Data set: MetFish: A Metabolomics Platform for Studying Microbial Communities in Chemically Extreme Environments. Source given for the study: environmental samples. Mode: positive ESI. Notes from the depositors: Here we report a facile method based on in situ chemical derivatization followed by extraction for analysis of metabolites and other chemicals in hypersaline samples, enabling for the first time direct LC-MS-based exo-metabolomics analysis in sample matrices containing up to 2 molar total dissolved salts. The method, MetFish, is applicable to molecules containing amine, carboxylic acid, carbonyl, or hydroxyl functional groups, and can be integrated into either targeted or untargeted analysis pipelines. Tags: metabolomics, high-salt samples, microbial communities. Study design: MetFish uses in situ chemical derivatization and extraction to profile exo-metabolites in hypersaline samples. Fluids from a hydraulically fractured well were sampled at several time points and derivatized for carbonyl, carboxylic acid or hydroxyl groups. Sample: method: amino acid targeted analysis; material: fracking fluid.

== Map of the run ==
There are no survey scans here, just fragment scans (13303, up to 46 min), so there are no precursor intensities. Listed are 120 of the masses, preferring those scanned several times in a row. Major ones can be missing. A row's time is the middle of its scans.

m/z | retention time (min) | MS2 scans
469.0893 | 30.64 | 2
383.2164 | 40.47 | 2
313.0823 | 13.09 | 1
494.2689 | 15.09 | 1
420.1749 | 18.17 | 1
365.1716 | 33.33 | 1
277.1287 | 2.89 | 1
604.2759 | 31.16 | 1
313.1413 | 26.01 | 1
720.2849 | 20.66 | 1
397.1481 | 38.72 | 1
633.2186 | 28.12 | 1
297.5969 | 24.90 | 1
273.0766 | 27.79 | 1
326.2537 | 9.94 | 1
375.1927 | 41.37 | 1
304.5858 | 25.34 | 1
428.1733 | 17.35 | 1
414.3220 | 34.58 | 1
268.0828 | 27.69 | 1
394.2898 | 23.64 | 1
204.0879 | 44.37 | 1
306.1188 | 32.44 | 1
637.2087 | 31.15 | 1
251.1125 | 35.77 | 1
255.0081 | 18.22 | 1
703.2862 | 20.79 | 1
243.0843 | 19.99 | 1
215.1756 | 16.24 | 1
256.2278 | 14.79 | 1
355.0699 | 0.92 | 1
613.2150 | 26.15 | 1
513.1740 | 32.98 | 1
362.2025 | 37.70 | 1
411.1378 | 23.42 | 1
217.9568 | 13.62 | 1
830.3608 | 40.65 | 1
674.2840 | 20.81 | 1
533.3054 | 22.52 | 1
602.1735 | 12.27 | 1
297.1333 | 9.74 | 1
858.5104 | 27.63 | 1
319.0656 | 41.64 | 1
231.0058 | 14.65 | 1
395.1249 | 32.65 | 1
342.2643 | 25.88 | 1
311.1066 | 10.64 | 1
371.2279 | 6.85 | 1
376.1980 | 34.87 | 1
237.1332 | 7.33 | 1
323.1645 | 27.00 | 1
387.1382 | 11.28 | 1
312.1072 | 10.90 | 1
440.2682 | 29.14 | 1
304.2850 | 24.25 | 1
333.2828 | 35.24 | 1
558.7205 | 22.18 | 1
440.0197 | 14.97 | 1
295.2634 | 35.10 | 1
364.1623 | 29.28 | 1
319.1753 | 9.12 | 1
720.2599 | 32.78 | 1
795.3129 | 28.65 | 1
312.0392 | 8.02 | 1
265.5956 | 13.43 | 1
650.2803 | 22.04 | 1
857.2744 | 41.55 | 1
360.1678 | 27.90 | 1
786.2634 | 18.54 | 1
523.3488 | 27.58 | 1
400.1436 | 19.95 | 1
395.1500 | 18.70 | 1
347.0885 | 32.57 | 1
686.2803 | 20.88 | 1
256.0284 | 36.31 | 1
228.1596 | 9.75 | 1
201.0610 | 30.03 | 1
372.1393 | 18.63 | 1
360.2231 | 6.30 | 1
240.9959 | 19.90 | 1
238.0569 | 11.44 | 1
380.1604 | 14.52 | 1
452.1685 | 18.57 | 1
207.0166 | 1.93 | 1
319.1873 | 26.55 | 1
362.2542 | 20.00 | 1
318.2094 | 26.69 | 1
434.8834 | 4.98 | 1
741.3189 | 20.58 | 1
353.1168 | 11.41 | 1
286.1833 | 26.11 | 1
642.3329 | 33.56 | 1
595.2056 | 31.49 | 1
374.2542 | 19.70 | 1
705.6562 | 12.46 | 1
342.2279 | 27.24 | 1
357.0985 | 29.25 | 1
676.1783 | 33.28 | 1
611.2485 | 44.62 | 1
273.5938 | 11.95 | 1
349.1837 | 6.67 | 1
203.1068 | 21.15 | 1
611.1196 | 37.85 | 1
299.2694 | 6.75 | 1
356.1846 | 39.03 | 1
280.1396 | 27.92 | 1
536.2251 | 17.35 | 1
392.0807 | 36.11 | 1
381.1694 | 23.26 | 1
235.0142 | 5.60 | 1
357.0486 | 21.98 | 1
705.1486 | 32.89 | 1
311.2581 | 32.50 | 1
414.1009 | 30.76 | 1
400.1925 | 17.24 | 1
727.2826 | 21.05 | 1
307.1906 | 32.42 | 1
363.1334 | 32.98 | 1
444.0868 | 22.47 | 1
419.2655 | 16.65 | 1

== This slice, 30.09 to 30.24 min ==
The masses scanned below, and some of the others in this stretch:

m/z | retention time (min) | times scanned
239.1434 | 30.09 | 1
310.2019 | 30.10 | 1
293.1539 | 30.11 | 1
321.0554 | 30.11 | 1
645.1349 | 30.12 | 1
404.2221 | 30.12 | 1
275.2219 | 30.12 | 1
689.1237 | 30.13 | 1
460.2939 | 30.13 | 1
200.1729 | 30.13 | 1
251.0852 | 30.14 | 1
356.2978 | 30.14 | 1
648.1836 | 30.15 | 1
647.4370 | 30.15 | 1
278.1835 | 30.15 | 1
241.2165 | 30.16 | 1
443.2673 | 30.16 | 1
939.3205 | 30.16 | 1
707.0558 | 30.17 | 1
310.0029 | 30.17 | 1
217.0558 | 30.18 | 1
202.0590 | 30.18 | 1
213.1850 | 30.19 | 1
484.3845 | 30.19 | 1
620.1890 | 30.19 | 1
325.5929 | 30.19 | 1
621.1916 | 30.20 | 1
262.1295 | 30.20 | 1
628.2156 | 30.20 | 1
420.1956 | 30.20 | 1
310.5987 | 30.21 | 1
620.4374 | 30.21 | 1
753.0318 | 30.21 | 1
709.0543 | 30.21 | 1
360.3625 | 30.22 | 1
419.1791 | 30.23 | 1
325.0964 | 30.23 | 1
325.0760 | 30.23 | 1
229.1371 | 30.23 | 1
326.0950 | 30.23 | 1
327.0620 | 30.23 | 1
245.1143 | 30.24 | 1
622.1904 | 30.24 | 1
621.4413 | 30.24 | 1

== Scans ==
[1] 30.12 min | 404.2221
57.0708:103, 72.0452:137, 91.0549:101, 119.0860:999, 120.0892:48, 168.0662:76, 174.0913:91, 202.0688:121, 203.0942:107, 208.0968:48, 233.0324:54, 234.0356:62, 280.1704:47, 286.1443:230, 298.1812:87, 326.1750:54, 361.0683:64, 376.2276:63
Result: Low-mass fragments fit 119.0860 C9H11+, 91.0549 C7H7+, 72.0452 C3H6NO+, 57.0708 C4H9+. Formula: undetermined. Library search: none.

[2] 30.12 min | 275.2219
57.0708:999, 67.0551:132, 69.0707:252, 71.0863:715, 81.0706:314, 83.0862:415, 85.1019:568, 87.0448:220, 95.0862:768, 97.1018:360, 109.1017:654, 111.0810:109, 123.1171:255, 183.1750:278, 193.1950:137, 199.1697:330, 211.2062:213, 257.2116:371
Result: [M+H]+ of MG 12:0, C15H30O4.
Assigned peaks:
57.0708 C4H9+
67.0551 C5H7+
69.0707 C5H9+
71.0863 C5H11+
81.0706 C6H9+
83.0862 C6H11+
85.1019 C6H13+
87.0448 C4H7O2+
95.0862 C7H11+
97.1018 C7H13+
109.1017 C8H13+
111.0810 C7H11O+
123.1171 C9H15+
183.1750 C12H23O+ (C3H8O3 lost)
199.1697 C12H23O2+ (C3H8O2 lost)
211.2062 C14H27O+ (CH2O2 + H2O lost)
257.2116 C15H29O3+ (H2O lost)

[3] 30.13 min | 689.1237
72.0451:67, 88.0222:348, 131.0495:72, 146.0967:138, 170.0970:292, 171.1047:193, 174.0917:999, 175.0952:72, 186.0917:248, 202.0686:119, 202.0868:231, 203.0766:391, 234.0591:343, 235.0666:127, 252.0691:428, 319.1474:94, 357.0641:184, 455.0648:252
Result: Low-mass fragments fit 146.0967 C10H12N+, 72.0451 C3H6NO+. Formula: undetermined. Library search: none.

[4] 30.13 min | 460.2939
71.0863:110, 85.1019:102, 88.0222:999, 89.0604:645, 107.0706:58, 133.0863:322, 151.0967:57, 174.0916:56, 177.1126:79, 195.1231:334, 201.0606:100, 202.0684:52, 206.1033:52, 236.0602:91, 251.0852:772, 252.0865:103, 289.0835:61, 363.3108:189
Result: Low-mass fragments fit 107.0706 C4H11O3+, 89.0604 C4H9O2+, 85.1019 C6H13+, 71.0863 C5H11+. Often a marker: 89.0604 (polyethylene glycol unit); isomers are possible. Formula: undetermined. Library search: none.

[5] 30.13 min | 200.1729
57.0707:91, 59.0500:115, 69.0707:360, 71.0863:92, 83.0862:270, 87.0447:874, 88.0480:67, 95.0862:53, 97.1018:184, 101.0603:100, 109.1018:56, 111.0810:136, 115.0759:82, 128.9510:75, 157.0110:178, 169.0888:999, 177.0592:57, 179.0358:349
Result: Formula: undetermined. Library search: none.

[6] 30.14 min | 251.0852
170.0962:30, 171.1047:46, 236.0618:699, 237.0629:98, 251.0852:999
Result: [M+H]+ of C12H14N2O2S: Dansylamide, CN(C)c1cccc2c(S(N)(=O)=O)cccc12, or an isomer much like it. Likely class: Naphthalenes.
Assigned peaks:
236.0618 C11H12N2O2S+•
251.0852 precursor
Chance of each structure for C12H14N2O2S [M+H]+:
48% Dansylamide, CN(C)c1cccc2c(S(N)(=O)=O)cccc12
52% none of these

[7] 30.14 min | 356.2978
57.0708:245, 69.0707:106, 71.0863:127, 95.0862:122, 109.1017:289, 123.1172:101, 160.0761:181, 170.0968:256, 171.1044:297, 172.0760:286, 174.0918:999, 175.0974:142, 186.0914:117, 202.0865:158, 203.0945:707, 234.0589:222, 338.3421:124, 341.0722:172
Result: Low-mass fragments fit 123.1172 C9H15+, 109.1017 C8H13+, 95.0862 C7H11+, 71.0863 C5H11+, 69.0707 C5H9+, 57.0708 C4H9+. Formula: undetermined. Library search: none.

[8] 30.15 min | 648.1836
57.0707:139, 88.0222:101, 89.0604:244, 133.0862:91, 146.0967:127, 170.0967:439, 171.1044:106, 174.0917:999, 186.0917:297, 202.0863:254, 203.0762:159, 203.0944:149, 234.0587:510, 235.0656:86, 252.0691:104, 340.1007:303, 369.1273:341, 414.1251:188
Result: Tentatively N,o-didansyl-tyrosine, CN(C)c1cccc2c(S(=O)(=O)NC(Cc3ccc(OS(=O)(=O)c4cccc5c(N(C)C)cccc45)cc3)C(=O)O)cccc12 or a related isomer (C33H33N3O7S2, [M+H]+). Likely class: Carboxylic acids and derivatives.
Assigned peaks:
57.0707 C4H9+
88.0222 C3H6NS+
146.0967 C10H12N+
186.0917 C12H12NO+
203.0944 C12H13NO2+•
234.0587 C12H12NO2S+
235.0656 C9H15O5S+
369.1273 C20H21N2O3S+
Chance of each structure for C33H33N3O7S2 [M+H]+:
41% N,o-didansyl-tyrosine, CN(C)c1cccc2c(S(=O)(=O)NC(Cc3ccc(OS(=O)(=O)c4cccc5c(N(C)C)cccc45)cc3)C(=O)O)cccc12
13% CN(C)c1cccc2c(S(=O)(=O)N(C(Cc3ccc(O)cc3)C(=O)O)S(=O)(=O)c3cccc4c(N(C)C)cccc34)cccc12
46% none of these

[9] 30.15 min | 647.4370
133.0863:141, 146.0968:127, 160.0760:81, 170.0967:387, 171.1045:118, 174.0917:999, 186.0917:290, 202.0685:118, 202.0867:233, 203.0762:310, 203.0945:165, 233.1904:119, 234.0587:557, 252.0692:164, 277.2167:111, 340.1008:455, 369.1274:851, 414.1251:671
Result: Tentative composition C34H63O11+. Another ion of the same compound would help confirm this. Much of the strong signal is not assigned to this ion.

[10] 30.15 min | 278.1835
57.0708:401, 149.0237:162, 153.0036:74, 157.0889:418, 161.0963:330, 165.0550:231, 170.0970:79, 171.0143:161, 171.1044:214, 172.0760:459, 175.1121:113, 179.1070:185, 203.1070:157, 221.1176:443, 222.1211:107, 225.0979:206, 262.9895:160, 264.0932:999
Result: Tentative composition C17H25O3+. What was isolated is the M+1 isotope of that ion.

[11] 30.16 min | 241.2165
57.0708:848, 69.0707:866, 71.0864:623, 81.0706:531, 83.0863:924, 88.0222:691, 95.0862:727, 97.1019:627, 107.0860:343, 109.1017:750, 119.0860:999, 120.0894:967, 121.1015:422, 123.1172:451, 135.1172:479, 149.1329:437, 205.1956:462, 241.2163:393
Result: Ion formula C15H29O2+; adduct and structure open.
Assigned peaks:
57.0708 C4H9+
69.0707 C5H9+
71.0864 C5H11+
81.0706 C6H9+
83.0863 C6H11+
95.0862 C7H11+
97.1019 C7H13+
107.0860 C8H11+
109.1017 C8H13+
119.0860 C9H11+
121.1015 C9H13+
123.1172 C9H15+
205.1956 C15H25+ (2 H2O lost)
241.2163 precursor

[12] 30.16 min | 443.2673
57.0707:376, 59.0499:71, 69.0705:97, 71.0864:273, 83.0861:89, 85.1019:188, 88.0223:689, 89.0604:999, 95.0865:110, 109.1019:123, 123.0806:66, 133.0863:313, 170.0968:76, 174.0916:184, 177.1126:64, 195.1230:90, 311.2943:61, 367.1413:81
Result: Low-mass fragments fit 133.0863 C6H13O3+, 109.1019 C8H13+, 95.0865 C7H11+, 89.0604 C4H9O2+, 85.1019 C6H13+, 83.0861 C6H11+, 71.0864 C5H11+, 69.0705 C5H9+, 59.0499 C3H7O+, 57.0707 C4H9+. Often a marker: 133.0863 (polyethylene glycol unit), 89.0604 (polyethylene glycol unit); isomers are possible. Formula: undetermined. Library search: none.

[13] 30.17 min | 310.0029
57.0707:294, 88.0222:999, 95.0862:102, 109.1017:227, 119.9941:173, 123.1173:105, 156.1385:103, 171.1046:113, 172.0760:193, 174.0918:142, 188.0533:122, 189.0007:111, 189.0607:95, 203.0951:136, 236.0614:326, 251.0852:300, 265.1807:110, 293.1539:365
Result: Low-mass fragments fit 109.1017 C8H13+, 95.0862 C7H11+, 57.0707 C4H9+. Formula: undetermined. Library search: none.

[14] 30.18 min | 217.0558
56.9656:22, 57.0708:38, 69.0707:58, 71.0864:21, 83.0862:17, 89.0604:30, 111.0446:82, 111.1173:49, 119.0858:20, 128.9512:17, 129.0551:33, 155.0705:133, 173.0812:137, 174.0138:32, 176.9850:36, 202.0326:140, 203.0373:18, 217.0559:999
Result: Low-mass fragments fit 57.0708 C4H9+. Formula: undetermined. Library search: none.

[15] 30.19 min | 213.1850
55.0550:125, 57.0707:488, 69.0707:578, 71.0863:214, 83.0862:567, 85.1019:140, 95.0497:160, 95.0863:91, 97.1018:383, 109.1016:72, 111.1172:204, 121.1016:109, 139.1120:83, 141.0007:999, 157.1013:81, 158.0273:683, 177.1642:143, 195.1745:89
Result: Likely formula C13H24O2 ([M+H]+, ion C13H25O2+).
Assigned peaks:
55.0550 C4H7+
57.0707 C4H9+
69.0707 C5H9+
71.0863 C5H11+
83.0862 C6H11+
85.1019 C6H13+
95.0497 C6H7O+
95.0863 C7H11+
97.1018 C7H13+
109.1016 C8H13+
111.1172 C8H15+
139.1120 C9H15O+ (C4H10O lost)
177.1642 C13H21+ (2 H2O lost)
195.1745 C13H23O+ (H2O lost)

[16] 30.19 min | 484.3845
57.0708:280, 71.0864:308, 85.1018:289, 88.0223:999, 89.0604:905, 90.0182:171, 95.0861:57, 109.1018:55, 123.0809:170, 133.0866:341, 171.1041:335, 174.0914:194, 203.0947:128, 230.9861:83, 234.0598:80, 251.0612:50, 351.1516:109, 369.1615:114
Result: Low-mass fragments fit 133.0866 C6H13O3+, 123.0809 C8H11O+, 109.1018 C8H13+, 95.0861 C7H11+, 89.0604 C4H9O2+, 85.1018 C6H13+, 71.0864 C5H11+, 57.0708 C4H9+. Often a marker: 133.0866 (polyethylene glycol unit), 89.0604 (polyethylene glycol unit); isomers are possible. Formula: undetermined. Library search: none.

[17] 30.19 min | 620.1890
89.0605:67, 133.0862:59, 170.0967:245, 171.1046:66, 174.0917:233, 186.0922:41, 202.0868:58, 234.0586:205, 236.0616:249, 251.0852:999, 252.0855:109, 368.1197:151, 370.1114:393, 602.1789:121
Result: C28H34ClF3NO9+ fits the precursor's mass; [M+H]+ of C28H33ClF3NO9. Structure not assigned.
Assigned peaks:
89.0605 C4H9O2+
133.0862 C6H13O3+
186.0922 C12H12NO+
202.0868 C12H12NO2+
252.0855 C10H13F3NO3+
602.1789 C28H32ClF3NO8+ (H2O lost)

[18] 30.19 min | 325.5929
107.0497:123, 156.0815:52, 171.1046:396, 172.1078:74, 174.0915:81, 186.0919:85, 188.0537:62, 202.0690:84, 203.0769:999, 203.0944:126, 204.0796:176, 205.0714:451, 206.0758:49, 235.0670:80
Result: Low-mass fragments fit 107.0497 C7H7O+. Formula: undetermined. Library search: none.

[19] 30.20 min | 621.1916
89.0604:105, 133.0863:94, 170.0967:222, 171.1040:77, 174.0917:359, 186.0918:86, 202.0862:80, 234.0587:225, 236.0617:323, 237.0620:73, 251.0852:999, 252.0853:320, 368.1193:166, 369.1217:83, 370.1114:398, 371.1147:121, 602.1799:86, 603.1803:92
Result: Low-mass fragments fit 89.0604 C4H9O2+. Candidate ion formulas, none certain: C32H33N2O9S+ 0.43. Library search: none.

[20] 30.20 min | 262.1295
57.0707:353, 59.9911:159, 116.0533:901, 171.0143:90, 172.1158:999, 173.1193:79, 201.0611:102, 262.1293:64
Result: Likely formula C12H23NOS2 ([M+H]+, ion C12H24NOS2+).
Assigned peaks:
57.0707 C4H9+
59.9911 CH2NS+
116.0533 C5H10NS+
172.1158 C9H18NS+ (C3H6OS lost)
262.1293 precursor
Chance of each structure for C12H23NOS2 [M+H]+:
15% CCCCN(CCCC)C(=S)SCC(C)=O (in silico)
3% CCCCN(CCCC)C(=S)SCC1CO1 (in silico)
82% none of these

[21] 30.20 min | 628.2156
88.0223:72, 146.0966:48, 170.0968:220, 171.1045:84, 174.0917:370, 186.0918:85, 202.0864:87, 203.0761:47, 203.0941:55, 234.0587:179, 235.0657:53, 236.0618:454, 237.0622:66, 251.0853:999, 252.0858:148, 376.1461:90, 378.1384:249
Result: Candidate ion formulas, none certain: C31H38N3O7S2+ 0.24. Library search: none.

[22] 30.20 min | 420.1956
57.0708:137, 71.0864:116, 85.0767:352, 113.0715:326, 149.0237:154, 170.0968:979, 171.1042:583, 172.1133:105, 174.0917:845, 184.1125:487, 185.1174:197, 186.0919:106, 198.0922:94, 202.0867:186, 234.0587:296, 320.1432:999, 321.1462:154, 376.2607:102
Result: Likely formula C21H29N3O4S ([M+H]+, ion C21H30N3O4S+).
Assigned peaks:
57.0708 C4H9+
71.0864 C5H11+
85.0767 C4H9N2+
113.0715 C5H9N2O+
149.0237 C8H5O3+
172.1133 C12H14N+
184.1125 C13H14N+
186.0919 C12H12NO+
202.0867 C12H12NO2+
234.0587 C12H12NO2S+
320.1432 C16H22N3O2S+
Chance of each structure for C21H29N3O4S [M+H]+:
10% CN(C)c1cccc2c(S(=O)(=O)N3CCN(C(=O)OC(C)(C)C)CC3)cccc12
90% none of these

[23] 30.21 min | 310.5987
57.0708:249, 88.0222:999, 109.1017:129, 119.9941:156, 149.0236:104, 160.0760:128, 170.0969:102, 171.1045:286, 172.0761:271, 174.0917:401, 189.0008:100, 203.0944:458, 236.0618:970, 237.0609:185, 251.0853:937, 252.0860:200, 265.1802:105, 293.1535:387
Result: Low-mass fragments fit 109.1017 C8H13+, 57.0708 C4H9+. Formula: undetermined. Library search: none.

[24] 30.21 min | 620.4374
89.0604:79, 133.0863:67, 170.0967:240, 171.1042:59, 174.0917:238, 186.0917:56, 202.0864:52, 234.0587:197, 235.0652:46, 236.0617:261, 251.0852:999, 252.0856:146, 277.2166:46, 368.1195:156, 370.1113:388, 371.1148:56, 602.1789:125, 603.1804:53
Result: Tentative composition C32H62NO10+. Another ion of the same compound would help confirm this.

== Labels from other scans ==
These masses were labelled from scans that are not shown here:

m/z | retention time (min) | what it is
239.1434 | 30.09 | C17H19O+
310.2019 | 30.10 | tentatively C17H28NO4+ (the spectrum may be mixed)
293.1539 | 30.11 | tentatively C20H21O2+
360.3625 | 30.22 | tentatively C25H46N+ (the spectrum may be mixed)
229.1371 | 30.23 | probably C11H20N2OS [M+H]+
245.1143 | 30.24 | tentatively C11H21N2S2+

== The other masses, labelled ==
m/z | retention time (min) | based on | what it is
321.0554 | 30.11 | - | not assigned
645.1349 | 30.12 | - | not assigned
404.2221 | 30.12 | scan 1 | not assigned
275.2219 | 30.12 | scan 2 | MG 12:0, C15H30O4 [M+H]+
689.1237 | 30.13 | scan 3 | not assigned
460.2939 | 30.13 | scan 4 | not assigned
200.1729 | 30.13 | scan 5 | not assigned
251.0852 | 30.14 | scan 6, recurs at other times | Dansylamide or an isomer, C12H14N2O2S [M+H]+ (perhaps background, or a peak's tail)
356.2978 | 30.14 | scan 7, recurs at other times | not assigned (perhaps background, or a peak's tail)
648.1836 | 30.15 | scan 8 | tentatively N,o-didansyl-tyrosine or an isomer, C33H33N3O7S2 [M+H]+
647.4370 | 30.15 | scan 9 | tentatively C34H63O11+ (the spectrum may be mixed)
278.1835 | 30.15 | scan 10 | perhaps an isotope peak of C17H25O3+
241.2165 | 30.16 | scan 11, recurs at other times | C15H29O2+ (perhaps background, or a peak's tail)
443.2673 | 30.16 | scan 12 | not assigned
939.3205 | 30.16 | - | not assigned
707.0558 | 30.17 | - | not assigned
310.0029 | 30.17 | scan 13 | not assigned
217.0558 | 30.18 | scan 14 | not assigned
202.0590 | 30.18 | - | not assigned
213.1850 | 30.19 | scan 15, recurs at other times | probably C13H24O2 [M+H]+ (perhaps background, or a peak's tail)
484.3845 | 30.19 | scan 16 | not assigned
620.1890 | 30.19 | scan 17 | probably C28H33ClF3NO9 [M+H]+
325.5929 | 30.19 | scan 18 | not assigned
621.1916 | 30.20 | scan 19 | not assigned
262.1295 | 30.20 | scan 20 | probably C12H23NOS2 [M+H]+
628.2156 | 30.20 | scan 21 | not assigned
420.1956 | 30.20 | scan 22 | probably C21H29N3O4S [M+H]+
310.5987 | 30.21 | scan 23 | not assigned
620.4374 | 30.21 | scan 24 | tentatively C32H62NO10+
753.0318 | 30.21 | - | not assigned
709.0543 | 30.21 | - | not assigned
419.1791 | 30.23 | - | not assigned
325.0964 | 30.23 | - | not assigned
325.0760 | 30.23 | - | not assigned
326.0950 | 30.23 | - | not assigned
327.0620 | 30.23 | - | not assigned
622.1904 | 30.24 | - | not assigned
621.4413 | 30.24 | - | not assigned